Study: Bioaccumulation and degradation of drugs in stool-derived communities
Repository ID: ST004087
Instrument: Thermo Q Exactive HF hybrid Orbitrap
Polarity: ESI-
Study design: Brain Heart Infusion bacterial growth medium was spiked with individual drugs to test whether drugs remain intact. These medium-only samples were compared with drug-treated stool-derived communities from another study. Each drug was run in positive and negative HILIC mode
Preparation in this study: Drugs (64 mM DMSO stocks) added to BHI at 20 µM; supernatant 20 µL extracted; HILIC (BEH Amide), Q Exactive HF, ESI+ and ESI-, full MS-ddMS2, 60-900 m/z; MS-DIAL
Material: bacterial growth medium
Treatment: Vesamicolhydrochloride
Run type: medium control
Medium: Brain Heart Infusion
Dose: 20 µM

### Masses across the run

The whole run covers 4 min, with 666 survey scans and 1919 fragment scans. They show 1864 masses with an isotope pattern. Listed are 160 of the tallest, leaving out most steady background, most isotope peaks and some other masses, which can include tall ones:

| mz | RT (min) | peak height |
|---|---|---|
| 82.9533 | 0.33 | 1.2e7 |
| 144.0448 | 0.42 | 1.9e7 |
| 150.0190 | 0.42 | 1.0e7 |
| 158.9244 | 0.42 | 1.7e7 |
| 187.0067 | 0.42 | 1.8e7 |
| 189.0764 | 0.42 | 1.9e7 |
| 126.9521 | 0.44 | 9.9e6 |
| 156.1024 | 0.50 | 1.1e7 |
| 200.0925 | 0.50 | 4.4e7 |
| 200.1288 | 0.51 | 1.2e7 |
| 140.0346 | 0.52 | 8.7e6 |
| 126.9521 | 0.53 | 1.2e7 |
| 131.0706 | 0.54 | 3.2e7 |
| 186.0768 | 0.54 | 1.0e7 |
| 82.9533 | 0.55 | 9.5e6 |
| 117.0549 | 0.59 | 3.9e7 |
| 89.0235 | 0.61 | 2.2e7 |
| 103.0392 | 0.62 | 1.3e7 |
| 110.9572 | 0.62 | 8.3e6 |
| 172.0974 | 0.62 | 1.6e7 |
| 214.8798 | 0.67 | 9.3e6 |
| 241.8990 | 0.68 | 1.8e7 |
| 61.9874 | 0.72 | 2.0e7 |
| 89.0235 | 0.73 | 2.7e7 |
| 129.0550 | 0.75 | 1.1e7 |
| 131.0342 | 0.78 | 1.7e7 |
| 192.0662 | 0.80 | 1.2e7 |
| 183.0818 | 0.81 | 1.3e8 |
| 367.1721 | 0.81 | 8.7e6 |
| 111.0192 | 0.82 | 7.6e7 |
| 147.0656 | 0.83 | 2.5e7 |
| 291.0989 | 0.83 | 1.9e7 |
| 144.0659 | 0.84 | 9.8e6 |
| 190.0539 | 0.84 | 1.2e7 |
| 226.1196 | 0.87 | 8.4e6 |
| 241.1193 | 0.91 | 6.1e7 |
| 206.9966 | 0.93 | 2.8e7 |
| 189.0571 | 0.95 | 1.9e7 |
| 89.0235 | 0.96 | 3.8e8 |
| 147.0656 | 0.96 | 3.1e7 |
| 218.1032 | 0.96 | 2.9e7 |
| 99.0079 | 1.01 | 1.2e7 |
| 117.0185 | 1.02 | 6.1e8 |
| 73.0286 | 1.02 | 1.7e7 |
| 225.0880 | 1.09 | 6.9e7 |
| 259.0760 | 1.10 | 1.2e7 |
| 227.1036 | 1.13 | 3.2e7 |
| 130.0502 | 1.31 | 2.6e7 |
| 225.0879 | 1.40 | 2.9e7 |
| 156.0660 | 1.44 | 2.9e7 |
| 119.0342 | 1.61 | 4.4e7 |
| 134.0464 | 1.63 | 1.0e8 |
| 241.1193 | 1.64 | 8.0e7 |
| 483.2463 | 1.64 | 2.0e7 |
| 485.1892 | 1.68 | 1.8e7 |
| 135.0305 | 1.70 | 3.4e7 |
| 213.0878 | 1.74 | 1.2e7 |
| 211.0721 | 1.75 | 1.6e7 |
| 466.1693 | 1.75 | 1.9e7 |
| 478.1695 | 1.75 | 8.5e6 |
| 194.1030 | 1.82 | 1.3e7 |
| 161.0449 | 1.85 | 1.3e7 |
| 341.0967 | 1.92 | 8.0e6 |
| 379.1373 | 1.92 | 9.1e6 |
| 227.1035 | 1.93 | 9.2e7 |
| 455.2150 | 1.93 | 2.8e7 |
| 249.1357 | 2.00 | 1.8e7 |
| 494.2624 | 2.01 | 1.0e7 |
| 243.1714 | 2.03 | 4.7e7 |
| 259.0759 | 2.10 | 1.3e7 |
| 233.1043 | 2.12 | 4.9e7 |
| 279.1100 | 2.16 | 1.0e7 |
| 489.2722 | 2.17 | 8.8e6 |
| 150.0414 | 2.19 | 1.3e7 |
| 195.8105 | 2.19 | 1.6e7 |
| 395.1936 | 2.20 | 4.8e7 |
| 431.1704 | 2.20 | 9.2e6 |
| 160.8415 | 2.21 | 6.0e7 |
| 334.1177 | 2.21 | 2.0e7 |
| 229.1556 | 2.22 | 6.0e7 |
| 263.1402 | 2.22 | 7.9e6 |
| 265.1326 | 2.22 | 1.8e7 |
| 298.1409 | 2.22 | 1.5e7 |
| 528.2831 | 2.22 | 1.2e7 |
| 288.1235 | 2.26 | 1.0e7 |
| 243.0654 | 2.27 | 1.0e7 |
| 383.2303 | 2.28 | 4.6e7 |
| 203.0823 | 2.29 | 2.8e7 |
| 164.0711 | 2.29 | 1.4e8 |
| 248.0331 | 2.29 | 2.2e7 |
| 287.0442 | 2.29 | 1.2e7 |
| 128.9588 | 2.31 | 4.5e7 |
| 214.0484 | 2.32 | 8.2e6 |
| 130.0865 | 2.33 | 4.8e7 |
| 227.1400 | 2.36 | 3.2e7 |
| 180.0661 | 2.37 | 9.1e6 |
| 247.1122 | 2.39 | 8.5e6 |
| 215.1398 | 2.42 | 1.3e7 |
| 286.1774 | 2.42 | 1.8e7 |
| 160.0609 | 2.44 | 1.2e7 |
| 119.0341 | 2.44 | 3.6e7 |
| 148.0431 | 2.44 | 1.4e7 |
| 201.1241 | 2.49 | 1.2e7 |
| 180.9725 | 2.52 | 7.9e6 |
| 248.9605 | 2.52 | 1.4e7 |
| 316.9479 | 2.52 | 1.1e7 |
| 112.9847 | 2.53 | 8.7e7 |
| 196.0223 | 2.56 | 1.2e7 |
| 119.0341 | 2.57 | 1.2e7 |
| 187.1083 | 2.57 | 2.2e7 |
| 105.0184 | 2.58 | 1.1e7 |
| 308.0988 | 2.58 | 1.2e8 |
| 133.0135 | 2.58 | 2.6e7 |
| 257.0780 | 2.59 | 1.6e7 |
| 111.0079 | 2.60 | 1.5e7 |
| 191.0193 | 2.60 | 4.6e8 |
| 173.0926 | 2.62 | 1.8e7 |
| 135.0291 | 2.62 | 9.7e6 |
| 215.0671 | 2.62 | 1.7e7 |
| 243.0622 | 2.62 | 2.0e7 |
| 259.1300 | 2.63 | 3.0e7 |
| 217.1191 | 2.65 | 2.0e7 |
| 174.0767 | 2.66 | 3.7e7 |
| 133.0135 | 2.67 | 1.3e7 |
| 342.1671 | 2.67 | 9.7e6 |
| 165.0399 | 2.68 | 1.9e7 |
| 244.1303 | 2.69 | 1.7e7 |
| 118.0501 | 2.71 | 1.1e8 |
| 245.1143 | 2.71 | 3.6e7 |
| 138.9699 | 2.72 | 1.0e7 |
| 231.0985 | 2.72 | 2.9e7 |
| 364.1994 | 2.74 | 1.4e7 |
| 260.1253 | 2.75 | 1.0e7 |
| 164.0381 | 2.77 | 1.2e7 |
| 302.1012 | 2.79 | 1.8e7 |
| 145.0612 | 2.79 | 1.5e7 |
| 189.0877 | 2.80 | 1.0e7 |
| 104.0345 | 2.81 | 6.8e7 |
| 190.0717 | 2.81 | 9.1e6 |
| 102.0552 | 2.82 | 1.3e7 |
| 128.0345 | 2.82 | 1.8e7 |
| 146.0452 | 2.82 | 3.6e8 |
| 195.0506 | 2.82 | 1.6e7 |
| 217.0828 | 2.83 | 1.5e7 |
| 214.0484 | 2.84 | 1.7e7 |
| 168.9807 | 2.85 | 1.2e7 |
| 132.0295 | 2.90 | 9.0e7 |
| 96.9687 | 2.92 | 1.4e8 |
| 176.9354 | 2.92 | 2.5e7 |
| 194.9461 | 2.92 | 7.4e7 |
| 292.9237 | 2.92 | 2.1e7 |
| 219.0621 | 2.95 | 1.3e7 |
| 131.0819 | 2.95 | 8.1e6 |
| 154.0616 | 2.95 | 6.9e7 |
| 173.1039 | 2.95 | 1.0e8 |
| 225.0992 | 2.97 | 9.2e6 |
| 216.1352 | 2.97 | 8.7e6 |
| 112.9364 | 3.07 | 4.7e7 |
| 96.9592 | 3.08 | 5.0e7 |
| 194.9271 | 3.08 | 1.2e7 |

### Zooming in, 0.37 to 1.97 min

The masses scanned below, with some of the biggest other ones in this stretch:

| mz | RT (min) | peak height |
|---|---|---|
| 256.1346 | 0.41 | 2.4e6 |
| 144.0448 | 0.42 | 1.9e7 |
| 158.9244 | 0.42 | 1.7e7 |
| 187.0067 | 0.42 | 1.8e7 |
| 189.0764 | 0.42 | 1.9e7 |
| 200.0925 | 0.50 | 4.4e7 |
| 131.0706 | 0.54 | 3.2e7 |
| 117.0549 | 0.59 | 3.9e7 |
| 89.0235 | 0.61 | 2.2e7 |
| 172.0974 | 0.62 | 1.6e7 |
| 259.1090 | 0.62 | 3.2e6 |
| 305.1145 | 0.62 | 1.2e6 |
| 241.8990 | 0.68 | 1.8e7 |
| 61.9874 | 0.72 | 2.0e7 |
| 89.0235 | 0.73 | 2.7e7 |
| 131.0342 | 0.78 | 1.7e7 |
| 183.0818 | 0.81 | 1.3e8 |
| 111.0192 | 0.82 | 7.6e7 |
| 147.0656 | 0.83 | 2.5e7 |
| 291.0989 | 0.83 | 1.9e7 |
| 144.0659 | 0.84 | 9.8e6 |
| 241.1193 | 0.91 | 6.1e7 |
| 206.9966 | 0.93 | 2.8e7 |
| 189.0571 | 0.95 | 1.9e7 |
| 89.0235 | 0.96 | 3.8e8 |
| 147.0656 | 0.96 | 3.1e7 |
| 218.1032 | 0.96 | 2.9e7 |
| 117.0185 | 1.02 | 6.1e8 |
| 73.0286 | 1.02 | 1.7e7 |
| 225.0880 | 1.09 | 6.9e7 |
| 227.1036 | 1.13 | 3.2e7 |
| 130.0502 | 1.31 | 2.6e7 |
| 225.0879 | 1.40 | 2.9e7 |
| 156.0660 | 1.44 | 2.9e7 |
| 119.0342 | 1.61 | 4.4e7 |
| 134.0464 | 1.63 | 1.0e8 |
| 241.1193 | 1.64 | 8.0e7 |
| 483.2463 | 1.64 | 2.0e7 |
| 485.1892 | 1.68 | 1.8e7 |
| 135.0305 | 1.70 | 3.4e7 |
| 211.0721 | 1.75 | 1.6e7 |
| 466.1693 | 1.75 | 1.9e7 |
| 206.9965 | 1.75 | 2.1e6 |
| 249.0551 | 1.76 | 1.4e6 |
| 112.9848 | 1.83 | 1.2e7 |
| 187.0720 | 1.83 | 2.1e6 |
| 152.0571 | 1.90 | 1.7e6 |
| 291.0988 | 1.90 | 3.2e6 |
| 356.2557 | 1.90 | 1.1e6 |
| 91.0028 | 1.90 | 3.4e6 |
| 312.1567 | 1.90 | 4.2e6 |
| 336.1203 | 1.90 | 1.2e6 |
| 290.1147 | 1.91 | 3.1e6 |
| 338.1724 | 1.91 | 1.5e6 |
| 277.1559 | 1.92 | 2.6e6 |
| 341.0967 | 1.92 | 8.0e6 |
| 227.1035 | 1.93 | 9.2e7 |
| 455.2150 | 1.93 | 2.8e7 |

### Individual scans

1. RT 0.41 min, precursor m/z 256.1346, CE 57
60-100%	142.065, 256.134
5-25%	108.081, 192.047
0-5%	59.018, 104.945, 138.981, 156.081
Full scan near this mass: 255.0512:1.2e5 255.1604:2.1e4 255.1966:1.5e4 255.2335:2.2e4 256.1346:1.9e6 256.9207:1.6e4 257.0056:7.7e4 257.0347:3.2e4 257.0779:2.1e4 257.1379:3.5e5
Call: Best ion formula, uncertain: C16H18NO2-. Confidence 0.78.
Assigned peaks:
108.081 = C7H10N- loss of C9H8O2
142.065 = C10H8N- loss of C6H10O2
156.081 = C11H10N- loss of C5H8O2
256.134 = precursor

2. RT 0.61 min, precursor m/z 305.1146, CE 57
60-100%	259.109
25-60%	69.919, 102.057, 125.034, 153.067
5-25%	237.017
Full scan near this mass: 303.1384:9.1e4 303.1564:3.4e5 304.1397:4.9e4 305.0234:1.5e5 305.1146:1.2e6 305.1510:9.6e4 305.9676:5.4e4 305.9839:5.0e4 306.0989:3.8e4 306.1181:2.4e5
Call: Ion formula C15H17N2O5-; adduct and structure open. Confidence 0.96.
Assigned peaks:
102.057 = C4H8NO2-
125.034 = C5H5N2O2- loss of C10H12O3
153.067 = C7H9N2O2- loss of C8H8O3
259.109 = C14H15N2O3- loss of CH2O2

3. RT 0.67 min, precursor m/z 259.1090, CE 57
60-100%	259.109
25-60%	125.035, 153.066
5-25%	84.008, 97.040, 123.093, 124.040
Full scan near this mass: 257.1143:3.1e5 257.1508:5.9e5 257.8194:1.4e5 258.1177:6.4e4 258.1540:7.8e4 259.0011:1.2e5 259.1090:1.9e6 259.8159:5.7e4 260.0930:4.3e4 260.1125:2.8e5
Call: Putatively cyclo(tyrosyl-prolyl) (C14H16N2O3, [M-H]-): N12CCCC1C(O)=NC(Cc1ccc(O)cc1)C2=O.
Assigned peaks:
84.008 = C3H2NO2- loss of C11H13NO
97.040 = C4H5N2O- loss of C10H10O2
124.040 = C6H6NO2- loss of C8H9NO
125.035 = C5H5N2O2- loss of C9H10O
153.066 = C7H9N2O2- loss of C7H6O
259.109 = precursor

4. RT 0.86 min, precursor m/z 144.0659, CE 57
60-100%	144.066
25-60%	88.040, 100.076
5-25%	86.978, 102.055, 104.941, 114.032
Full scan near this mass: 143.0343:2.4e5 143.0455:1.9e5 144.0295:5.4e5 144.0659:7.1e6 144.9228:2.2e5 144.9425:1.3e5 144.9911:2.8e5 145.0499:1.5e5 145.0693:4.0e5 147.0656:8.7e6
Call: C6H10NO3-; most likely C6H11NO3 as [M-H]-. No structure assigned. Confidence 0.96.
Assigned peaks:
88.040 = C3H6NO2- loss of C3H4O
100.076 = C5H10NO- loss of CO2
102.055 = C4H8NO2- loss of C2H2O
144.066 = precursor
Candidates for C6H11NO3 [M-H]-, with the chance of each:
N-Propionylalanine, CCC(=O)NC(C)C(=O)O: 0.43
4-acetamidobutanoate, CC(=O)NCCCC(=O)O: 0.03
not listed: 0.54

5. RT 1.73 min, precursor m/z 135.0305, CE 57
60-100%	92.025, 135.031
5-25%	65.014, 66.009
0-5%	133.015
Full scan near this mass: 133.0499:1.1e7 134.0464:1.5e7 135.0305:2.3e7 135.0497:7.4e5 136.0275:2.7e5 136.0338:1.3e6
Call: C5H3N4O-; most likely C5H4N4O as [M-H]-. No structure assigned. Confidence 1.00. Likely class: Imidazopyrimidines.
Assigned peaks:
65.014 = C3HN2- loss of C2H2N2O
92.025 = C4H2N3- loss of HNCO
135.031 = precursor
Candidates for C5H4N4O [M-H]-, with the chance of each:
Hypoxanthine, Oc1ncnc2nc[nH]c12: 0.26
Allopurinol, Oc1ncnc2n[nH]cc12: 0.16
2-Hydroxypurine, O=c1ncc2[nH]cnc2[nH]1: 0.05
not listed: 0.53

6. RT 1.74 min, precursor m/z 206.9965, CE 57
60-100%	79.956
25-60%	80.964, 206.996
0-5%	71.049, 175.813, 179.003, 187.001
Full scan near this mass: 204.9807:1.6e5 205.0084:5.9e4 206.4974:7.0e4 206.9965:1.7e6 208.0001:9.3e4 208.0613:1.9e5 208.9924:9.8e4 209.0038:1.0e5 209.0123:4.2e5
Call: C6H7O6S-; most likely C6H8O6S as [M-H]-. No structure assigned. Confidence 0.99.
Assigned peaks:
80.964 = HO3S- loss of C6H6O3
206.996 = precursor
Candidates for C6H8O6S [M-H]-, with the chance of each:
furaneol sulfate, CC1=C(OS(=O)(=O)O)C(=O)C(C)O1: 0.10
4.5-Dimethyl-3-hydroxy-2,5-dihydrofuran-2-one sulfate, CC1=C(OS(=O)(=O)O)C(=O)OC1C: 0.08
not listed: 0.82

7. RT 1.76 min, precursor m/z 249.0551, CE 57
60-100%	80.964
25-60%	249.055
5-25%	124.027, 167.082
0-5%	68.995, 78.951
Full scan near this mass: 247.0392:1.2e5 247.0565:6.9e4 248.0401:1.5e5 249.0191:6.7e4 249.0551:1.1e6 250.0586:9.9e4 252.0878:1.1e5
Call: C8H13N2O5S-; most likely C8H14N2O5S as [M-H]-. No structure assigned. Confidence 0.99.
Assigned peaks:
80.964 = HO3S- loss of C8H12N2O2
167.082 = C8H11N2O2- loss of H2O3S
249.055 = precursor
Candidates for C8H14N2O5S [M-H]-, with the chance of each:
CC(C)C1NC(=O)C(CS(=O)(=O)O)NC1=O (in silico): 0.16
not listed: 0.84

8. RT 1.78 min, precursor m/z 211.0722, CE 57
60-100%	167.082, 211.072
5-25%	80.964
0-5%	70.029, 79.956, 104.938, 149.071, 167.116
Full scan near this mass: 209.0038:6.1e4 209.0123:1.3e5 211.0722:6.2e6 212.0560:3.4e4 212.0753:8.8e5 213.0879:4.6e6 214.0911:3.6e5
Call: C9H11N2O4-; most likely C9H12N2O4 as [M-H]-. No structure assigned. Confidence 0.98.
Assigned peaks:
149.071 = C8H9N2O- loss of CH2O3
167.082 = C8H11N2O2- loss of CO2
211.072 = precursor

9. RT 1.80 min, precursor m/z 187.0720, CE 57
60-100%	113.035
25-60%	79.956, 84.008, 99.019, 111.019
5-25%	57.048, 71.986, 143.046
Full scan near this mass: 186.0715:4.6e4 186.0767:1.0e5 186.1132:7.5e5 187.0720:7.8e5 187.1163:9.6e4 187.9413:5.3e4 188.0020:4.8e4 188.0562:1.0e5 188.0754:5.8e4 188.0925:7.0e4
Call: Ion formula C7H11N2O4-; adduct and structure open. Confidence 1.00.
Assigned peaks:
84.008 = C3H2NO2- loss of C4H9NO2
99.019 = C3H3N2O2- loss of C4H8O2
111.019 = C4H3N2O2- loss of C3H8O2
113.035 = C4H5N2O2- loss of C3H6O2
143.046 = C5H7N2O3- loss of C2H4O

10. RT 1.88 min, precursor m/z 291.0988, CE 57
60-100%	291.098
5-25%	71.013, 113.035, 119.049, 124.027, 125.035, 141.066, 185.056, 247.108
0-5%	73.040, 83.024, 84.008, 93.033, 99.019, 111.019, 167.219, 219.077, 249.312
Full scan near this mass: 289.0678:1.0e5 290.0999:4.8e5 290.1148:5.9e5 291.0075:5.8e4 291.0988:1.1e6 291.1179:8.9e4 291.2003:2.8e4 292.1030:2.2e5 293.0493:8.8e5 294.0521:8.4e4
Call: C14H15N2O5-; most likely C14H16N2O5 as [M-H]-. No structure assigned. Confidence 0.98.
Assigned peaks:
71.013 = C3H3O2-
73.040 = C2H5N2O-
83.024 = C3H3N2O-
84.008 = C3H2NO2-
93.033 = C6H5O- loss of C8H10N2O4
99.019 = C3H3N2O2- loss of C11H12O3
111.019 = C4H3N2O2- loss of C10H12O3
113.035 = C4H5N2O2- loss of C10H10O3
119.049 = C8H7O- loss of C6H8N2O4
125.035 = C5H5N2O2- loss of C9H10O3
141.066 = C6H9N2O2- loss of C8H6O3
185.056 = C7H9N2O4- loss of C7H6O
219.077 = C11H11N2O3- loss of C3H4O2
247.108 = C13H15N2O3- loss of CO2
291.098 = precursor
Candidates for C14H16N2O5 [M-H]-, with the chance of each:
O=C(O)CCC1NC(=O)C(Cc2ccc(O)cc2)NC1=O (in silico): 0.21
not listed: 0.79

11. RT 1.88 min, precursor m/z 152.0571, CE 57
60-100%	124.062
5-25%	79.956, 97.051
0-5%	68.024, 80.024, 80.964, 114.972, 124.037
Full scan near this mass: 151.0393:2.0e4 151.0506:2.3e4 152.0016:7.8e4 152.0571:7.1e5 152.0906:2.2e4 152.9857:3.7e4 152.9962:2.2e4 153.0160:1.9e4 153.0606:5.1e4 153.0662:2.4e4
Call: Best ion formula, uncertain: C5H6N5O-. Confidence 0.60.

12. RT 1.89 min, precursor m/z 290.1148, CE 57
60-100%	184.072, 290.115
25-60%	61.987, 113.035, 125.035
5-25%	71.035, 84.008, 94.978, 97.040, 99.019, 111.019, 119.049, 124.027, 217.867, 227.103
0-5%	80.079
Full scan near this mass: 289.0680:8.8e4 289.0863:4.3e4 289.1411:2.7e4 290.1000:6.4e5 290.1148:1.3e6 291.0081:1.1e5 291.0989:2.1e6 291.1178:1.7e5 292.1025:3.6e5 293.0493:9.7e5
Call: Ion formula C14H16N3O4-; adduct and structure open. Confidence 0.95.
Assigned peaks:
84.008 = C3H2NO2-
97.040 = C4H5N2O- loss of C10H11NO3
99.019 = C3H3N2O2- loss of C11H13NO2
111.019 = C4H3N2O2- loss of C10H13NO2
113.035 = C4H5N2O2- loss of C10H11NO2
119.049 = C8H7O- loss of C6H9N3O3
125.035 = C5H5N2O2- loss of C9H11NO2
184.072 = C7H10N3O3- loss of C7H6O
290.115 = precursor

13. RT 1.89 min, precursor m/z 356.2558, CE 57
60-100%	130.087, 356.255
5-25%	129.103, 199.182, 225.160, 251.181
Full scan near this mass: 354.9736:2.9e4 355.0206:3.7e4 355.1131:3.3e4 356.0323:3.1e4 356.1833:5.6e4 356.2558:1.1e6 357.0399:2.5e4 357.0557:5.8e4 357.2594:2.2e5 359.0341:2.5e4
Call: Ion formula C18H34N3O4-; adduct and structure open. Confidence 0.95.
Assigned peaks:
129.103 = C6H13N2O-
130.087 = C6H12NO2-
199.182 = C11H23N2O- loss of C7H11NO3
225.160 = C12H21N2O2- loss of C6H13NO2
356.255 = precursor

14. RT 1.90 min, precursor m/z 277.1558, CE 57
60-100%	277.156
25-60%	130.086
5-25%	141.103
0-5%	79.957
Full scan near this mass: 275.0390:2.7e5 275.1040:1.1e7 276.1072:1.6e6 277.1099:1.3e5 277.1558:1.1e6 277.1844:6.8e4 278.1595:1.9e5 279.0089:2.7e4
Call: Tentatively H-Phe-Leu-OH, CC(C)CC(NC(=O)C(N)Cc1ccccc1)C(=O)O or a related isomer (C15H22N2O3, [M-H]-). Confidence 0.59.
Assigned peaks:
130.086 = C6H12NO2- loss of C9H9NO
141.103 = C7H13N2O- loss of C8H8O2
277.156 = precursor
Candidates for C15H22N2O3 [M-H]-, with the chance of each:
H-Phe-Leu-OH, CC(C)CC(NC(=O)C(N)Cc1ccccc1)C(=O)O: 0.15
Phenylalanylisoleucine, CCC(C)C(NC(=O)C(N)Cc1ccccc1)C(=O)O: 0.13
not listed: 0.72

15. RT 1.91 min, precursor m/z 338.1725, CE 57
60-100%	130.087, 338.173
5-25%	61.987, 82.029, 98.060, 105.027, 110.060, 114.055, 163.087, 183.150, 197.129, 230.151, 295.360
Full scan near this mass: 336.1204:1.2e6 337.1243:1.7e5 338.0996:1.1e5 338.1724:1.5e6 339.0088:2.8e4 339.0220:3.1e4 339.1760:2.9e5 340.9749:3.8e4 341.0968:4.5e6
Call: Ion formula C16H24N3O5-; adduct and structure open. Confidence 0.94.
Assigned peaks:
82.029 = C4H4NO-
98.060 = C5H8NO-
110.060 = C6H8NO-
114.055 = C5H8NO2-
130.087 = C6H12NO2-
163.087 = C9H11N2O- loss of C7H13NO4
183.150 = C10H19N2O- loss of C6H5NO4
197.129 = C10H17N2O2- loss of C6H7NO3
338.173 = precursor

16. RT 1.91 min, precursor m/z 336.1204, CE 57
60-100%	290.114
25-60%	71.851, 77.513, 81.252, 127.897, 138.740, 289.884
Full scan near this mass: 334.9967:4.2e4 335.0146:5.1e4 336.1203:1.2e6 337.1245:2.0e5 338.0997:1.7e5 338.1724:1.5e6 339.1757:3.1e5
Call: Best ion formula, uncertain: C15H18N3O6-. This scan alone may not settle the call. Some main peaks are unassigned, so the spectrum may be mixed.

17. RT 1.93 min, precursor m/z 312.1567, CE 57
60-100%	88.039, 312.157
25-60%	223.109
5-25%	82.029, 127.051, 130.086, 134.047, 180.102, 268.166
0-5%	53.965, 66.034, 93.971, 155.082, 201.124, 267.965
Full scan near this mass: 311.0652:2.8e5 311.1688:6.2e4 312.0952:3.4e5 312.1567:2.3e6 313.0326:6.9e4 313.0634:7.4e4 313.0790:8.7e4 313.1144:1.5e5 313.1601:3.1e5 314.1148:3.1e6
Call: Ion formula C14H22N3O5-; adduct and structure open. Confidence 0.99.
Assigned peaks:
66.034 = C4H4N-
82.029 = C4H4NO-
88.039 = C3H6NO2-
127.051 = C5H7N2O2- loss of C9H15NO3
130.086 = C6H12NO2- loss of C8H10N2O3
155.082 = C7H11N2O2- loss of C7H11NO3
180.102 = C10H14NO2- loss of C4H8N2O3
201.124 = C9H17N2O3- loss of C5H5NO2
223.109 = C11H15N2O3- loss of C3H7NO2
268.166 = C13H22N3O3- loss of CO2
312.157 = precursor

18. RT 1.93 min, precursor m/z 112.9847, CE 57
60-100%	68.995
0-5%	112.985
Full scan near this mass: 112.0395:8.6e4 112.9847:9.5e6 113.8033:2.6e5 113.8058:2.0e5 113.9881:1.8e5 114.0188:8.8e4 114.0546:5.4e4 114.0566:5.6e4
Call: Likely Trifluoroacetic acid, O=C(O)C(F)(F)F (C2HF3O2, [M-H]-). Confidence 0.77. Likely class: Carboxylic acids and derivatives. This scan alone may not settle the call.
Assigned peaks:
68.995 = CF3- loss of CO2
112.985 = precursor
Candidates for C2HF3O2 [M-H]-, with the chance of each:
Trifluoroacetic acid, O=C(O)C(F)(F)F: 0.77
not listed: 0.23

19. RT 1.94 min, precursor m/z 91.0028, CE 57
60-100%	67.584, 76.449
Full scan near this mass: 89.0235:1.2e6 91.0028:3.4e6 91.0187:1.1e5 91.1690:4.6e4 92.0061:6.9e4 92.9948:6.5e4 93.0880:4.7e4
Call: Reads as inorganic or metal-containing ion. This scan alone may not settle the call. Confidence 0.75.

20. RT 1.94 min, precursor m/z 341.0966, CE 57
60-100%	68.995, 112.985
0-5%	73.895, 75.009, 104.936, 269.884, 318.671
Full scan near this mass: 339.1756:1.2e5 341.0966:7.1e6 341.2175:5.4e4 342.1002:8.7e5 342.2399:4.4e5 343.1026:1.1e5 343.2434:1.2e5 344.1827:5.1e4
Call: Tentatively Pyroglutamylvaline, CC(C)C(NC(=O)C1CCC(=O)N1)C(=O)O or a related isomer (C10H16N2O4, [M+CF3COO]-). This ion alone may not settle the call. Confidence 0.57.
Assigned peaks:
68.995 = CF3-
75.009 = C2H3O3-
112.985 = C2F3O2-

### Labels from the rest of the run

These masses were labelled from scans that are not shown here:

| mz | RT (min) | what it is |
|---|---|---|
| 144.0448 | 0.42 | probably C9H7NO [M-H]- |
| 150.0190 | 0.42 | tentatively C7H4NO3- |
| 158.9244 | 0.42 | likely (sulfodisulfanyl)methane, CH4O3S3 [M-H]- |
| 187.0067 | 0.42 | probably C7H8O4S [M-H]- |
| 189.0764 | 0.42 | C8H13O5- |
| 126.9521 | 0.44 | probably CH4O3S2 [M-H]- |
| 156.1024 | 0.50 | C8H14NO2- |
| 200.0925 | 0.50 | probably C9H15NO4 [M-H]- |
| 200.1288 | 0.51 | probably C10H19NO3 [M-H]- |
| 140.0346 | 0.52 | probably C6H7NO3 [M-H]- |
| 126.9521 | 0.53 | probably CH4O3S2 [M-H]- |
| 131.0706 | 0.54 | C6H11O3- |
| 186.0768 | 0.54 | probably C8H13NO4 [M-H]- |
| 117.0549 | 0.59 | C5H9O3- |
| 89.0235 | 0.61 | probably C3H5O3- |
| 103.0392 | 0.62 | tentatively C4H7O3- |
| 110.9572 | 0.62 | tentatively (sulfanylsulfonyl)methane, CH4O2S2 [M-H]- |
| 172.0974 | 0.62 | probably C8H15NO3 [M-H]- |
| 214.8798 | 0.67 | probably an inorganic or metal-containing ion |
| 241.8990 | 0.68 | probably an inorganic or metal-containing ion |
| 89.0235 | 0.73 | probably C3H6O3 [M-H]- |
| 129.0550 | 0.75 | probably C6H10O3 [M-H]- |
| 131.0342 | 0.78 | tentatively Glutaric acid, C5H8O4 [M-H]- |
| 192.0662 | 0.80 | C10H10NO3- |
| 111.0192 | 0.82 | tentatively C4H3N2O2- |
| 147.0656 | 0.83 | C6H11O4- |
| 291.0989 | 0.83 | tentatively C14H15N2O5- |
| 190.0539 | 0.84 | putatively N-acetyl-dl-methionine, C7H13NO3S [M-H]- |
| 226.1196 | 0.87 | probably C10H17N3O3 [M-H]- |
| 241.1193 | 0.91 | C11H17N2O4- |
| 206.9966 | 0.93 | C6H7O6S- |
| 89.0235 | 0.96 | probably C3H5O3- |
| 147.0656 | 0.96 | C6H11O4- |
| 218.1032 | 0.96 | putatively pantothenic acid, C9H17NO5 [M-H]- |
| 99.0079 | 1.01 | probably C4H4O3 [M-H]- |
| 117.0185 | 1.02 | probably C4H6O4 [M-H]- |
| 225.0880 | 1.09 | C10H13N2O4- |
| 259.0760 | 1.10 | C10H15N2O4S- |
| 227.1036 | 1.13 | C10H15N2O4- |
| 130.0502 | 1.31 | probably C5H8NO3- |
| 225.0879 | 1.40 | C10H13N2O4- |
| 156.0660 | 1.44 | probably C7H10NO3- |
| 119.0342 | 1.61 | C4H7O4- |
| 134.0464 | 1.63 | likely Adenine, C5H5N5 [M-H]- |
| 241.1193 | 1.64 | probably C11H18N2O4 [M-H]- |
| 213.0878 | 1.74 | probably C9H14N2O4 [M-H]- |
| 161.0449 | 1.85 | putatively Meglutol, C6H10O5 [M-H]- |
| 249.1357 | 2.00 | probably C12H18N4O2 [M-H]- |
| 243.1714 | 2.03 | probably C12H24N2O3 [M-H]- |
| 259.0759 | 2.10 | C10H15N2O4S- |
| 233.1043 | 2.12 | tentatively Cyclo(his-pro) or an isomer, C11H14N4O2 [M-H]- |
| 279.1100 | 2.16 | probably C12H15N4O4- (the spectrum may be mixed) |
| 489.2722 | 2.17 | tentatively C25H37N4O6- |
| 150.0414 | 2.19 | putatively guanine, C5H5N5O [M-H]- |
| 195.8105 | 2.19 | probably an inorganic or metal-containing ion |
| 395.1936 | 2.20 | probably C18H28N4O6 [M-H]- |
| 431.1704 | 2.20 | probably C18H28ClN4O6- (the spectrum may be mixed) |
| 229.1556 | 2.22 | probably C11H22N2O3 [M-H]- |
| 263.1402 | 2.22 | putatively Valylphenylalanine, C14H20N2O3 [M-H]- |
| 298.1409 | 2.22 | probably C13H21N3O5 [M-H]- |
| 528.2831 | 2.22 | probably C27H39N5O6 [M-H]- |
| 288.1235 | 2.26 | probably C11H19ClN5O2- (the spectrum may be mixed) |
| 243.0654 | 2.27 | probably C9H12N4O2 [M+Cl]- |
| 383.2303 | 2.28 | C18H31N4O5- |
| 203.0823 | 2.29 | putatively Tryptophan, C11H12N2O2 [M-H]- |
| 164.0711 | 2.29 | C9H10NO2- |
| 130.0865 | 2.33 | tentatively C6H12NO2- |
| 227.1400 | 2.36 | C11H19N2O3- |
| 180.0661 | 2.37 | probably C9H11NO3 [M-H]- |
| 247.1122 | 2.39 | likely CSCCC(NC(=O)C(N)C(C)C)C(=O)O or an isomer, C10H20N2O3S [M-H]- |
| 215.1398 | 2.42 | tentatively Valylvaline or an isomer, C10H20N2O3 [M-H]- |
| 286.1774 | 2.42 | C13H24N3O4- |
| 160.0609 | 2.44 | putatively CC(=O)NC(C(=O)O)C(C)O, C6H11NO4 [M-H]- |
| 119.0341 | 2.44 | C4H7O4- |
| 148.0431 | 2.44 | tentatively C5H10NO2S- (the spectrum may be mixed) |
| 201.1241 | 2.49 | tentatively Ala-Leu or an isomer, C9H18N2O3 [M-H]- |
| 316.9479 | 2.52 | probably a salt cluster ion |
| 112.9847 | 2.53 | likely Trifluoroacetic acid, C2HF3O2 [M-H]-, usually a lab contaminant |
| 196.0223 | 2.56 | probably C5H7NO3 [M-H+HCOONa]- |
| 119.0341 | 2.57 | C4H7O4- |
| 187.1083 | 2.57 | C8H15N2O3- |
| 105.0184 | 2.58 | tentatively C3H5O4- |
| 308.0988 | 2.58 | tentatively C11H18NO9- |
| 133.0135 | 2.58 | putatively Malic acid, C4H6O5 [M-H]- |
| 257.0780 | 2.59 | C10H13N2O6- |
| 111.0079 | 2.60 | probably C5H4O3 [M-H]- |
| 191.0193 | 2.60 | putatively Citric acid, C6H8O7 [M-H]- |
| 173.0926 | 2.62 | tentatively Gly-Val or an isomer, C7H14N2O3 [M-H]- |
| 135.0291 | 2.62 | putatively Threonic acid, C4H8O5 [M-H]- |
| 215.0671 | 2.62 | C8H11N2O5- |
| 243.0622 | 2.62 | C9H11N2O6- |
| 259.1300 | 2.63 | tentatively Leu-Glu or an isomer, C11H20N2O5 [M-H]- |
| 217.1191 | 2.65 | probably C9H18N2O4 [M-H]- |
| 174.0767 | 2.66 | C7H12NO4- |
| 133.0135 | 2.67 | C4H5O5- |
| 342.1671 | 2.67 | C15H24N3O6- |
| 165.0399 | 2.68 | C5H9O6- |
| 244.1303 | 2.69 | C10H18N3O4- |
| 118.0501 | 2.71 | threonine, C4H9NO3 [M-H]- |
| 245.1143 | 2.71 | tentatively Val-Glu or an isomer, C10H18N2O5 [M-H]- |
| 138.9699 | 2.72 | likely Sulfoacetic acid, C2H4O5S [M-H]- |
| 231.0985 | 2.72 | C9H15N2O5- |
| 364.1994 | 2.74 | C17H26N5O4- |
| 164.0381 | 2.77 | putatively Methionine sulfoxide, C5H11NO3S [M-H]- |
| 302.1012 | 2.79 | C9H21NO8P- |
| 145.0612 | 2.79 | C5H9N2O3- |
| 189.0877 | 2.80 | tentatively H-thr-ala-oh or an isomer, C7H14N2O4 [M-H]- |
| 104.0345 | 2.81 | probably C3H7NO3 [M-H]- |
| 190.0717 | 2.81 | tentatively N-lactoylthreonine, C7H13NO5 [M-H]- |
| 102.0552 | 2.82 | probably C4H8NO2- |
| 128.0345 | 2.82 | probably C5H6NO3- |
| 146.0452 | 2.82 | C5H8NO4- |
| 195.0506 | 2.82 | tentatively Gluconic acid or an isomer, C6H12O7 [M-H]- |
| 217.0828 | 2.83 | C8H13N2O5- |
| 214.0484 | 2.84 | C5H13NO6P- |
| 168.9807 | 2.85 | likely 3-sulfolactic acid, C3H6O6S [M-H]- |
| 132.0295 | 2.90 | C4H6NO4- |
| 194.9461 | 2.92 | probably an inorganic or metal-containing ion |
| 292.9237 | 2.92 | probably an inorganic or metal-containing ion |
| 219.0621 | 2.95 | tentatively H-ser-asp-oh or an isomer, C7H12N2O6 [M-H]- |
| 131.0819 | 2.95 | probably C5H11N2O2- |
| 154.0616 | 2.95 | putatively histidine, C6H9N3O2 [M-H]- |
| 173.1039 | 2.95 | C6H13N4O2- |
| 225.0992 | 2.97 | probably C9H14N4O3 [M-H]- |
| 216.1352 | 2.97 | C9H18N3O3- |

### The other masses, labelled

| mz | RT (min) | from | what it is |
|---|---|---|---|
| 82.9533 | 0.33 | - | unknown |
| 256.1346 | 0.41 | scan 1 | tentatively C16H18NO2- |
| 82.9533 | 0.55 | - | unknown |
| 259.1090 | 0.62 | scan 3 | putatively cyclo(tyrosyl-prolyl), C14H16N2O3 [M-H]- |
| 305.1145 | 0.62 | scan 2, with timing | probably [M+HCOO]- of the molecule that gives 259.1090 (putatively cyclo(tyrosyl-prolyl)) |
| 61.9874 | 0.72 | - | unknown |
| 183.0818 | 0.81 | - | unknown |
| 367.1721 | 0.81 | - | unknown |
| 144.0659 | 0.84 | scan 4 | probably C6H11NO3 [M-H]- |
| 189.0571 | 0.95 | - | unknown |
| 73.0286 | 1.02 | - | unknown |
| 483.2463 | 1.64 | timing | probably [2M-H]- of the molecule that gives 241.1193 (C11H18N2O4) |
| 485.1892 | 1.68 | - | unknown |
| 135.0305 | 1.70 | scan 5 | probably C5H4N4O [M-H]- |
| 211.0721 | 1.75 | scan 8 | probably C9H12N2O4 [M-H]- |
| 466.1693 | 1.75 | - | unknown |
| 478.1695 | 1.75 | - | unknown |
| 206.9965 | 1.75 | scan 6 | probably C6H8O6S [M-H]- |
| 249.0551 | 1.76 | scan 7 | probably C8H14N2O5S [M-H]- |
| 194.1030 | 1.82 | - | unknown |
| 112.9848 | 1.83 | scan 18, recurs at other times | likely Trifluoroacetic acid, C2HF3O2 [M-H]-, usually a lab contaminant (perhaps background, or a peak's tail) |
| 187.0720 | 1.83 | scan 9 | C7H11N2O4- |
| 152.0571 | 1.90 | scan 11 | tentatively C5H6N5O- |
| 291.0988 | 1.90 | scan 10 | probably C14H16N2O5 [M-H]- |
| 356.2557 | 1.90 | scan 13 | C18H34N3O4- |
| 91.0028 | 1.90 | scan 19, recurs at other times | probably an inorganic or metal-containing ion (perhaps background, or a peak's tail) |
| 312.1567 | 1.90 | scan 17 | C14H22N3O5- |
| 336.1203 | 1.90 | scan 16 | tentatively C15H18N3O6- (the spectrum may be mixed) |
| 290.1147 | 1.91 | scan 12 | C14H16N3O4- |
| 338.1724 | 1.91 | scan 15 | C16H24N3O5- |
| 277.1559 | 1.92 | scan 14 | tentatively H-Phe-Leu-OH or an isomer, C15H22N2O3 [M-H]- |
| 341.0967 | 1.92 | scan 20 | tentatively Pyroglutamylvaline or an isomer, C10H16N2O4 [M+CF3COO]- |
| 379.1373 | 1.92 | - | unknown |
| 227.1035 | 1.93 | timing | probably [M-H]- of the molecule that gives 341.0967 (tentatively Pyroglutamylvaline or an isomer) |
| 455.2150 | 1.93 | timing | probably [2M-H]- of the molecule that gives 341.0967 (tentatively Pyroglutamylvaline or an isomer) |
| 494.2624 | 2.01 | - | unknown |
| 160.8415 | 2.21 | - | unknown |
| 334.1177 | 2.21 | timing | probably [M+Cl]- of the molecule that gives 298.1409 (C13H21N3O5) |
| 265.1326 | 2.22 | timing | probably [M+Cl]- of the molecule that gives 229.1556 (C11H22N2O3) |
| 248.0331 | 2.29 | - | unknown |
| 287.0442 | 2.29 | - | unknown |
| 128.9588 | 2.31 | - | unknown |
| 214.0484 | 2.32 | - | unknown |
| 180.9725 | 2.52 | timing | probably [M-H+HCOONa]- of the molecule that gives 112.9847 (likely Trifluoroacetic acid), usually a lab contaminant |
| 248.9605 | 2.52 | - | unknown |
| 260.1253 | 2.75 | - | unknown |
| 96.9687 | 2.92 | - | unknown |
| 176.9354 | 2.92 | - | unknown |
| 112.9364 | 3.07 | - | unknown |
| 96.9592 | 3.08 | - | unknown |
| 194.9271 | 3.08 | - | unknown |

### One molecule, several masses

- At 0.62 min, 2 masses probably come from one molecule, putatively cyclo(tyrosyl-prolyl) (C14H16N2O3): 259.1090 [M-H]- and 305.1145 [M+HCOO]-.
- At 1.64 min, 2 masses probably come from one molecule, C11H18N2O4: 241.1193 [M-H]- and 483.2463 [2M-H]-.
- At 1.92 min, 3 masses probably come from one molecule, tentatively Pyroglutamylvaline or an isomer (C10H16N2O4): 341.0967 [M+CF3COO]-, 227.1035 [M-H]- and 455.2150 [2M-H]-.
- At 2.22 min, 2 masses probably come from one molecule, C11H22N2O3: 229.1556 [M-H]- and 265.1326 [M+Cl]-.
- At 2.22 min, 2 masses probably come from one molecule, C13H21N3O5: 298.1409 [M-H]- and 334.1177 [M+Cl]-.
- At 2.53 min, 2 masses probably come from one molecule, likely Trifluoroacetic acid (C2HF3O2), usually a lab contaminant: 112.9847 [M-H]- and 180.9725 [M-H+HCOONa]-.